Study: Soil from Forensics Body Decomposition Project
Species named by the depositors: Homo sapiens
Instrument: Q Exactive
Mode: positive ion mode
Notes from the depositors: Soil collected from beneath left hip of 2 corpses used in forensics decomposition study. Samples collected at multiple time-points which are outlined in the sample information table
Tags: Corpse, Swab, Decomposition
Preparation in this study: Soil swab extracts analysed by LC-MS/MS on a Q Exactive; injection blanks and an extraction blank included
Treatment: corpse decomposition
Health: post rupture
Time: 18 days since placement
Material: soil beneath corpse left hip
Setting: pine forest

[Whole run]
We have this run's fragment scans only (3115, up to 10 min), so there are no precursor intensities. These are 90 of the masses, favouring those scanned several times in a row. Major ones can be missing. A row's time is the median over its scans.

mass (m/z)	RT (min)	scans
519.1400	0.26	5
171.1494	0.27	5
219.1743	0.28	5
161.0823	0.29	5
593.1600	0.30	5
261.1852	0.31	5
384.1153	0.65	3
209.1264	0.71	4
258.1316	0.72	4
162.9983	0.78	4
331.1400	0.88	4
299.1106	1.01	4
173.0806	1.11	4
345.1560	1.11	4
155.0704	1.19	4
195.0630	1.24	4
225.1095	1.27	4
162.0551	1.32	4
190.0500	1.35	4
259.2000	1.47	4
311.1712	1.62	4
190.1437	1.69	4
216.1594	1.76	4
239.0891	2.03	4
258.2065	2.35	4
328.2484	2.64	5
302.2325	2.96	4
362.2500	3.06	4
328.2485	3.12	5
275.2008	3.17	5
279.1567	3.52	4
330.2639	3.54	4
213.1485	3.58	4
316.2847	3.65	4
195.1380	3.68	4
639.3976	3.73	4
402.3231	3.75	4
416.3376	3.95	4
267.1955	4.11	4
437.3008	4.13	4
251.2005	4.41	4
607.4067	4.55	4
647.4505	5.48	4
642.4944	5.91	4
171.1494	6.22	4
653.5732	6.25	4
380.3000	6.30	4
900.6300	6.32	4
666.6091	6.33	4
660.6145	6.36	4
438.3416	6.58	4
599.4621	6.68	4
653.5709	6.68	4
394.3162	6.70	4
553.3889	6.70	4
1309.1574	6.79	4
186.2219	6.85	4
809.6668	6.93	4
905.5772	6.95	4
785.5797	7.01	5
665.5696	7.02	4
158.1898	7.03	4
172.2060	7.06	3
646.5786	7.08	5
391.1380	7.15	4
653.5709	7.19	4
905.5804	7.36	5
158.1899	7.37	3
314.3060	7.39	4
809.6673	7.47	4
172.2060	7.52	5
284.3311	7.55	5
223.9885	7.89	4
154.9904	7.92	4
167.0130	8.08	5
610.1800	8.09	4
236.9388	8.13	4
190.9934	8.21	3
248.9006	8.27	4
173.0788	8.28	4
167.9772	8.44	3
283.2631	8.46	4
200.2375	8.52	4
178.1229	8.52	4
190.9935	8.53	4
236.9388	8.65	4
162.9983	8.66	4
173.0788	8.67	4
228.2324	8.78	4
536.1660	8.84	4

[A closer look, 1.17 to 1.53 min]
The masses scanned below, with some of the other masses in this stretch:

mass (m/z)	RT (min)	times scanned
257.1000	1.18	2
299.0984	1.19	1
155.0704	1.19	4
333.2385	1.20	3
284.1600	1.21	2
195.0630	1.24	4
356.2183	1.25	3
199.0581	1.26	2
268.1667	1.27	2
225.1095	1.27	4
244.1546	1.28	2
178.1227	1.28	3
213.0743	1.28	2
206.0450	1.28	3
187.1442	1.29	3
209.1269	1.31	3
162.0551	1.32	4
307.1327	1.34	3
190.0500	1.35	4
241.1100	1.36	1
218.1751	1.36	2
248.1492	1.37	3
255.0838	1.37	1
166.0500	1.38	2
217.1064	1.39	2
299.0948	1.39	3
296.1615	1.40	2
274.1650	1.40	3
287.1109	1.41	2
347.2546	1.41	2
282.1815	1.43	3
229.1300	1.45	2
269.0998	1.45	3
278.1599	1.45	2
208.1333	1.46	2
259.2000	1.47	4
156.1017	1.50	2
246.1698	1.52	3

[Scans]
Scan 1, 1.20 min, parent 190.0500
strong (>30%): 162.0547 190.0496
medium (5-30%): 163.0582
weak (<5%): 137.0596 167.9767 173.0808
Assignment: Likely Kynurenic acid, O=C(O)c1cc(=O)c2ccccc2[nH]1 (C10H7NO3, [M+H]+). Estimated probability 0.72. Class: Quinolines and derivatives. This scan alone may not settle the call.
Structure candidates for C10H7NO3 [M+H]+, most likely first: Kynurenic acid, O=C(O)c1cc(=O)c2ccccc2[nH]1 72%; other 28%
Annotated peaks: 190.0496: C10H8NO3+ (precursor); 162.0547: C9H8NO2+ (loss of CO)

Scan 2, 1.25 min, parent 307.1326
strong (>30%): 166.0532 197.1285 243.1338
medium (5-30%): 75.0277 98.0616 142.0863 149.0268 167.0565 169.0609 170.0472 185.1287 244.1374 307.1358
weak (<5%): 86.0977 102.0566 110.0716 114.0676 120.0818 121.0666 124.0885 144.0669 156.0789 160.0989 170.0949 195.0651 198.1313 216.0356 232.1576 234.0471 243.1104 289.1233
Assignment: Ion C12H23N2O5S+, likely [M+H]+ of C12H22N2O5S; structure open. Estimated probability 0.97.
Annotated peaks: 307.1358: C12H23N2O5S+ (precursor); 289.1233: C12H21N2O4S+ (loss of H2O); 243.1338: C11H19N2O4+ (loss of CH4OS); 197.1285: C10H17N2O2+; 185.1287: C9H17N2O2+; 169.0609: C7H9N2O3+; 166.0532: C5H12NO3S+; 149.0268: C5H9O3S+; 142.0863: C7H12NO2+

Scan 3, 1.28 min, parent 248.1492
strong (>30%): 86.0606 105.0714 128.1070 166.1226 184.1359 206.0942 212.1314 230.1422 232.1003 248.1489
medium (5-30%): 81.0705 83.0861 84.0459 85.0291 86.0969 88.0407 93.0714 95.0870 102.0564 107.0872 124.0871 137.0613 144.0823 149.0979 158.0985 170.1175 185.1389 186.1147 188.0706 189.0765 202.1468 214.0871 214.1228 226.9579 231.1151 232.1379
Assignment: Tentative composition C11H22NO5+. This scan alone may not settle the call.

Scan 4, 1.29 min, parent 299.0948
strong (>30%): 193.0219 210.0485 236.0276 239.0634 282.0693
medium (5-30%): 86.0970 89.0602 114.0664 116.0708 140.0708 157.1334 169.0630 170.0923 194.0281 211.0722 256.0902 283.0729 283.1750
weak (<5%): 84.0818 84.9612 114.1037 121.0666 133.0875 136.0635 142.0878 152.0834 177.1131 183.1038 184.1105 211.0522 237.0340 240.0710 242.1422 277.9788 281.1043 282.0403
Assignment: Neutral losses: NH3 to 282.0693. Low-mass fragments fit 170.0923 C7H12N3O2+, 116.0708 C5H10NO2+, 114.0664 C4H8N3O+, 89.0602 C4H9O2+, 86.0970 C5H12N+. No formula scored well. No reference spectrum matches.

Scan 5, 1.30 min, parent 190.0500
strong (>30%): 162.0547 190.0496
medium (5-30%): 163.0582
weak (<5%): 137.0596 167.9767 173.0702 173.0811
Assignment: Likely Kynurenic acid, O=C(O)c1cc(=O)c2ccccc2[nH]1 (C10H7NO3, [M+H]+). Estimated probability 0.72. Class: Quinolines and derivatives. This scan alone may not settle the call.
Structure candidates for C10H7NO3 [M+H]+, most likely first: Kynurenic acid, O=C(O)c1cc(=O)c2ccccc2[nH]1 72%; other 28%
Annotated peaks: 190.0496: C10H8NO3+ (precursor); 162.0547: C9H8NO2+ (loss of CO)

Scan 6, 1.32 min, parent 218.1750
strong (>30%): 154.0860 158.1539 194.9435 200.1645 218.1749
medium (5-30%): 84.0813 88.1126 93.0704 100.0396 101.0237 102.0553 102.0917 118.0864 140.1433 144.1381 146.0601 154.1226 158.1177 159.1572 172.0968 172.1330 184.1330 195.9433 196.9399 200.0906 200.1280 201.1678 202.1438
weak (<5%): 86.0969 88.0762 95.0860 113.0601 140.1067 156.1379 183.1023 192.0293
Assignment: Ion C11H24NO3+, likely [M+H]+ of C11H23NO3; structure open. Estimated probability 0.96.
Annotated peaks: 218.1749: C11H24NO3+ (precursor); 202.1438: C10H20NO3+ (loss of CH4); 200.1645: C11H22NO2+ (loss of H2O); 184.1330: C10H18NO2+; 172.1330: C9H18NO2+ (loss of C2H6O); 158.1539: C9H20NO+ (loss of C2H4O2); 158.1177: C8H16NO2+ (loss of C3H8O); 156.1379: C9H18NO+ (loss of C2H6O2); 154.1226: C9H16NO+; 144.1381: C8H18NO+ (loss of C3H6O2); 140.1433: C9H18N+ (loss of C2H6O3); 140.1067: C8H14NO+; 118.0864: C5H12NO2+; 113.0601: C6H9O2+; 102.0917: C5H12NO+; 102.0553: C4H8NO2+; 101.0237: C4H5O3+; 100.0396: C4H6NO2+; 95.0860: C7H11+; 93.0704: C7H9+; 88.1126: C5H14N+; 88.0762: C4H10NO+; 86.0969: C5H12N+; 84.0813: C5H10N+

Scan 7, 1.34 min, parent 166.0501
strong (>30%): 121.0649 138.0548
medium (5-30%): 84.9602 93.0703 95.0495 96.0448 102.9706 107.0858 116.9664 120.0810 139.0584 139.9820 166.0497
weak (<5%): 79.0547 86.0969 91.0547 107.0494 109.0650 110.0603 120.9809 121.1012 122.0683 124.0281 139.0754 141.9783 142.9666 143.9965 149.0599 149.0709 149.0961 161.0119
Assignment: Tentative composition C8H8NO3+. Estimated probability 0.76.
Annotated peaks: 166.0497: C8H8NO3+ (precursor); 138.0548: C7H8NO2+ (loss of CO); 96.0448: C5H6NO+ (loss of C3H2O2); 95.0495: C6H7O+ (loss of C2HNO2)

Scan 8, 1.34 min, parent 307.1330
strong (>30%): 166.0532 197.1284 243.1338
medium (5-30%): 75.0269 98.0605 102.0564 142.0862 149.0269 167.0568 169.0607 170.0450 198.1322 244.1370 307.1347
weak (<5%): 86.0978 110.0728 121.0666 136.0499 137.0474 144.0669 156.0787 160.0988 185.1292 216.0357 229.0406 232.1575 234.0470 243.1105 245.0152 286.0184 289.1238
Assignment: Ion C12H23N2O5S+, likely [M+H]+ of C12H22N2O5S; structure open. Estimated probability 0.97. Class: Carboxylic acids and derivatives.
Annotated peaks: 307.1347: C12H23N2O5S+ (precursor); 243.1338: C11H19N2O4+ (loss of CH4OS); 197.1284: C10H17N2O2+; 185.1292: C9H17N2O2+; 170.0450: C7H8NO4+; 169.0607: C7H9N2O3+; 166.0532: C5H12NO3S+; 149.0269: C5H9O3S+; 142.0862: C7H12NO2+; 98.0605: C5H8NO+; 75.0269: C3H7S+

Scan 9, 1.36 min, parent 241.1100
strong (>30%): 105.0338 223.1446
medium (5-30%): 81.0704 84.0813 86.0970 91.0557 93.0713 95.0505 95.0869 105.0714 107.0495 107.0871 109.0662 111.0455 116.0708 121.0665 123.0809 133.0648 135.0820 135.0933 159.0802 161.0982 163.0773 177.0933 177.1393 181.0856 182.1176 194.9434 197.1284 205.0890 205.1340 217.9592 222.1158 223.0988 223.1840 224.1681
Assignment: Neutral losses: H2O to 223.0988, HCl to 205.1340, 2 H2O to 205.0890, CH2O2 + H2O to 177.0933. Low-mass fragments fit 123.0809 C8H11O+, 107.0495 C7H7O+, 86.0970 C5H12N+, 84.0813 C5H10N+, 81.0704 C6H9+. Commonly read as 86.0970 (leucine or isoleucine immonium), 84.0813 (lysine or pipecolate immonium), though other structures fit. No formula scored well. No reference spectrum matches.

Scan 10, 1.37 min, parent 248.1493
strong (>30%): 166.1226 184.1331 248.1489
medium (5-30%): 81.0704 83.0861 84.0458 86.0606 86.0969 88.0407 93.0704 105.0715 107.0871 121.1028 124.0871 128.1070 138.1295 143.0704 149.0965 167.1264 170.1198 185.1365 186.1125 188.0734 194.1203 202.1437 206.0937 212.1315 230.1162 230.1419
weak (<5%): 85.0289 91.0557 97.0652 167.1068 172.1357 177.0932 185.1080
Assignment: Neutral losses: CH2O2 to 202.1437, CH2O2 + H2O to 184.1331. Formula candidates: C11H22NO5+ 0.92. The first would be C11H21NO5 as [M+H]+. Assuming C11H22NO5+: peaks explained: 202.1437 C10H20NO3+, 186.1125 C9H16NO3+, 184.1331 C10H18NO2+, 167.1068 C10H15O2+, 166.1226 C10H16NO+, 149.0965 C10H13O+, 143.0704 C7H11O3+, 128.1070 C7H14NO+, 97.0652 C6H9O+, 93.0704 C7H9+, 86.0969 C5H12N+, 86.0606 C4H8NO+, 85.0289 C4H5O2+, 83.0861 C6H11+, 81.0704 C6H9+. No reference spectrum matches.

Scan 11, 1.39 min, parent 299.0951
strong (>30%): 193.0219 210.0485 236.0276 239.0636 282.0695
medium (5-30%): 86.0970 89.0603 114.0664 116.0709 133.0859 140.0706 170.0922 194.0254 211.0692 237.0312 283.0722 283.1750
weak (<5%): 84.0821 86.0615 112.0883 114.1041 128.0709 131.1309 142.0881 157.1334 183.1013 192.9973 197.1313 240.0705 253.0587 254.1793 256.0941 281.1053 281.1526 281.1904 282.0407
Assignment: Neutral losses: NH3 to 282.0695. Low-mass fragments fit 170.0922 C7H12N3O2+, 116.0709 C5H10NO2+, 114.0664 C4H8N3O+, 89.0603 C4H9O2+, 86.0970 C5H12N+. Formula candidates: C9H16N4NaO6+ 0.27. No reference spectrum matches.

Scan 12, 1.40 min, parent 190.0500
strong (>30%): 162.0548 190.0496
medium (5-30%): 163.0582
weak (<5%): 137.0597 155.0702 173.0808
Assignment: Tentatively Kynurenic acid, O=C(O)c1cc(=O)c2ccccc2[nH]1 (C10H7NO3, [M+H]+). Estimated probability 0.62.
Structure candidates for C10H7NO3 [M+H]+, most likely first: Kynurenic acid, O=C(O)c1cc(=O)c2ccccc2[nH]1 62%; 8-hydroxy-2-quinolinecarboxylic acid, O=C(O)c1ccc2cccc(O)c2n1 6%; other 32%
Annotated peaks: 190.0496: C10H8NO3+ (precursor); 162.0548: C9H8NO2+ (loss of CO)

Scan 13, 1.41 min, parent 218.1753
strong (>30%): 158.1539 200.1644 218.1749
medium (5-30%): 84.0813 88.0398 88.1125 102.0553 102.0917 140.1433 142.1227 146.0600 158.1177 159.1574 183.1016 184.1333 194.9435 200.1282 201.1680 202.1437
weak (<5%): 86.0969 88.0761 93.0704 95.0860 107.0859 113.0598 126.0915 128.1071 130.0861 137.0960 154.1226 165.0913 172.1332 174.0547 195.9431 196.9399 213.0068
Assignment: Ion C11H24NO3+, likely [M+H]+ of C11H23NO3; structure open. Estimated probability 0.99. Class: Carboxylic acids and derivatives.
Annotated peaks: 218.1749: C11H24NO3+ (precursor); 202.1437: C10H20NO3+ (loss of CH4); 200.1644: C11H22NO2+ (loss of H2O); 184.1333: C10H18NO2+; 158.1539: C9H20NO+ (loss of C2H4O2); 158.1177: C8H16NO2+ (loss of C3H8O); 142.1227: C8H16NO+ (loss of C3H8O2); 140.1433: C9H18N+ (loss of C2H6O3); 128.1071: C7H14NO+ (loss of C4H10O2); 113.0598: C6H9O2+; 102.0917: C5H12NO+; 102.0553: C4H8NO2+; 93.0704: C7H9+; 88.1125: C5H14N+; 88.0761: C4H10NO+; 88.0398: C3H6NO2+; 84.0813: C5H10N+

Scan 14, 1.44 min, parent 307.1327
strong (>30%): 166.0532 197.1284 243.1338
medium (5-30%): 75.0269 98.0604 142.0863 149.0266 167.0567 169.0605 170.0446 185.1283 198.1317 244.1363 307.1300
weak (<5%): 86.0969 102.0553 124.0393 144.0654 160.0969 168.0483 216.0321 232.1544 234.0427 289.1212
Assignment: Ion C12H23N2O5S+, likely [M+H]+ of C12H22N2O5S; structure open. Estimated probability 0.97.
Annotated peaks: 307.1300: C12H23N2O5S+ (precursor); 243.1338: C11H19N2O4+ (loss of CH4OS); 197.1284: C10H17N2O2+; 185.1283: C9H17N2O2+; 170.0446: C7H8NO4+; 169.0605: C7H9N2O3+; 166.0532: C5H12NO3S+; 149.0266: C5H9O3S+; 142.0863: C7H12NO2+; 102.0553: C4H8NO2+; 98.0604: C5H8NO+; 75.0269: C3H7S+

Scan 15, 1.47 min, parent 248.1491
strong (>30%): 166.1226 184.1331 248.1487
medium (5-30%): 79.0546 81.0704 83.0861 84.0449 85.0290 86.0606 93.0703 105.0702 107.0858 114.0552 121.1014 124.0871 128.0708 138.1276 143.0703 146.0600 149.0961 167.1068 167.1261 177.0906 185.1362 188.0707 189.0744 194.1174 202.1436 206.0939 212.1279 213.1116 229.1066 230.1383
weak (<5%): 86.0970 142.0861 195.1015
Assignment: Ion C11H22NO5+, likely [M+H]+ of C11H21NO5; structure open. Estimated probability 0.97. Class: Carboxylic acids and derivatives.
Annotated peaks: 248.1487: C11H22NO5+ (precursor); 230.1383: C11H20NO4+ (loss of H2O); 213.1116: C11H17O4+ (loss of H2O + NH3); 212.1279: C11H18NO3+ (loss of 2 H2O); 202.1436: C10H20NO3+ (loss of CH2O2); 195.1015: C11H15O3+ (loss of 2 H2O + NH3); 194.1174: C11H16NO2+ (loss of 3 H2O); 184.1331: C10H18NO2+ (loss of CH2O2 + H2O); 177.0906: C11H13O2+; 167.1068: C10H15O2+; 166.1226: C10H16NO+; 149.0961: C10H13O+; 146.0600: C9H8NO+; 143.0703: C7H11O3+; 142.0861: C7H12NO2+; 138.1276: C9H16N+; 128.0708: C6H10NO2+; 114.0552: C5H8NO2+; 107.0858: C8H11+; 105.0702: C8H9+; 93.0703: C7H9+; 86.0970: C5H12N+; 86.0606: C4H8NO+; 85.0290: C4H5O2+; 84.0449: C4H6NO+; 83.0861: C6H11+; 81.0704: C6H9+; 79.0546: C6H7+

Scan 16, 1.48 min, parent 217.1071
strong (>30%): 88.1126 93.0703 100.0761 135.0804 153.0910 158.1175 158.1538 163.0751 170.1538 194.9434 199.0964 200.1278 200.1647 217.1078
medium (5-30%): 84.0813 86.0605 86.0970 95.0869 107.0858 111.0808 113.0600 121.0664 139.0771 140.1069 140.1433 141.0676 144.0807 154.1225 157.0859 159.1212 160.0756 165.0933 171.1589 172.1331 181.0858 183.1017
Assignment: Neutral losses: H2O to 199.0964, 3 H2O to 163.0751, C2H4O2 to 157.0859, CH2O2 + H2O to 153.0910. Low-mass fragments fit 157.0859 C8H13O3+, 144.0807 C10H10N+, 113.0600 C6H9O2+, 111.0808 C7H11O+, 107.0858 C8H11+, 100.0761 C5H10NO+, 93.0703 C7H9+, 86.0970 C5H12N+, 86.0605 C4H8NO+, 84.0813 C5H10N+. Commonly read as 86.0970 (leucine or isoleucine immonium), 84.0813 (lysine or pipecolate immonium), though other structures fit. No formula scored well. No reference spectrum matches.

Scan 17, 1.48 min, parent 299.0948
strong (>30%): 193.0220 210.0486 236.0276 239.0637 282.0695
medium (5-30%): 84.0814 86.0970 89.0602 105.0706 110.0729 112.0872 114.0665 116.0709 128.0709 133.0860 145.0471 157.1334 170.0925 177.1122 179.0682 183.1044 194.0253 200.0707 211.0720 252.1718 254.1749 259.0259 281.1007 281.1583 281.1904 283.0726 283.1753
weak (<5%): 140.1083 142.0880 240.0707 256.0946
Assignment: Neutral losses: NH3 to 282.0695. Low-mass fragments fit 170.0925 C7H12N3O2+, 116.0709 C5H10NO2+, 114.0665 C4H8N3O+, 112.0872 C5H10N3+, 105.0706 C8H9+, 89.0602 C4H9O2+, 86.0970 C5H12N+, 84.0814 C5H10N+. Commonly read as 89.0602 (polyethylene glycol unit), 86.0970 (leucine or isoleucine immonium), though other structures fit. No formula scored well. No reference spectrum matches.

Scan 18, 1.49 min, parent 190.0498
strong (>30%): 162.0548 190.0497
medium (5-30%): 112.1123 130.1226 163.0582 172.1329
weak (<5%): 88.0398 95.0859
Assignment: Tentatively Kynurenic acid, O=C(O)c1cc(=O)c2ccccc2[nH]1 (C10H7NO3, [M+H]+). Estimated probability 0.60.
Structure candidates for C10H7NO3 [M+H]+, most likely first: Kynurenic acid, O=C(O)c1cc(=O)c2ccccc2[nH]1 60%; 8-hydroxy-2-quinolinecarboxylic acid, O=C(O)c1ccc2cccc(O)c2n1 10%; other 30%
Annotated peaks: 190.0497: C10H8NO3+ (precursor); 162.0548: C9H8NO2+ (loss of CO)

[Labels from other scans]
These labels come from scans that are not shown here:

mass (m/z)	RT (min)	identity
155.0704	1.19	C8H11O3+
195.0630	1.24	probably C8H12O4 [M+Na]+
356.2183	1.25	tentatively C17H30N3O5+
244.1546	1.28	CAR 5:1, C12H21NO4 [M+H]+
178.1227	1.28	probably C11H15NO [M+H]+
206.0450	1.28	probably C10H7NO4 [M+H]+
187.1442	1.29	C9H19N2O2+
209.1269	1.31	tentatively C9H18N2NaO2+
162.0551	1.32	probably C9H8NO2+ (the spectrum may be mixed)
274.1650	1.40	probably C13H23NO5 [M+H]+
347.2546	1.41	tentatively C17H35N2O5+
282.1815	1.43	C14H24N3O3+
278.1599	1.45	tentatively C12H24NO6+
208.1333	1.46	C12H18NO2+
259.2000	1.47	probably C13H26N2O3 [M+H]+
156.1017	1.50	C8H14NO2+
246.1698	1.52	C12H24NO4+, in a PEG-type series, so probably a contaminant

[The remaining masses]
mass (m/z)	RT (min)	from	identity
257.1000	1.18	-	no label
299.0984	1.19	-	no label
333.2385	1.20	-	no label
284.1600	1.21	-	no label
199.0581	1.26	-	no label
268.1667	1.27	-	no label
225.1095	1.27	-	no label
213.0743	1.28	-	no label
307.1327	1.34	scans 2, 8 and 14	probably C12H22N2O5S [M+H]+
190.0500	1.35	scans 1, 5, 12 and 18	likely Kynurenic acid, C10H7NO3 [M+H]+
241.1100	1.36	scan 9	no label
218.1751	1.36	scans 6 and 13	probably C11H23NO3 [M+H]+
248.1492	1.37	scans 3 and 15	probably C11H21NO5 [M+H]+
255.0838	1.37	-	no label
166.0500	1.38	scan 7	tentatively C8H8NO3+
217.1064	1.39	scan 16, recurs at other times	no label (perhaps background, or a peak's tail)
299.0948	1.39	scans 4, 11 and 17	no label
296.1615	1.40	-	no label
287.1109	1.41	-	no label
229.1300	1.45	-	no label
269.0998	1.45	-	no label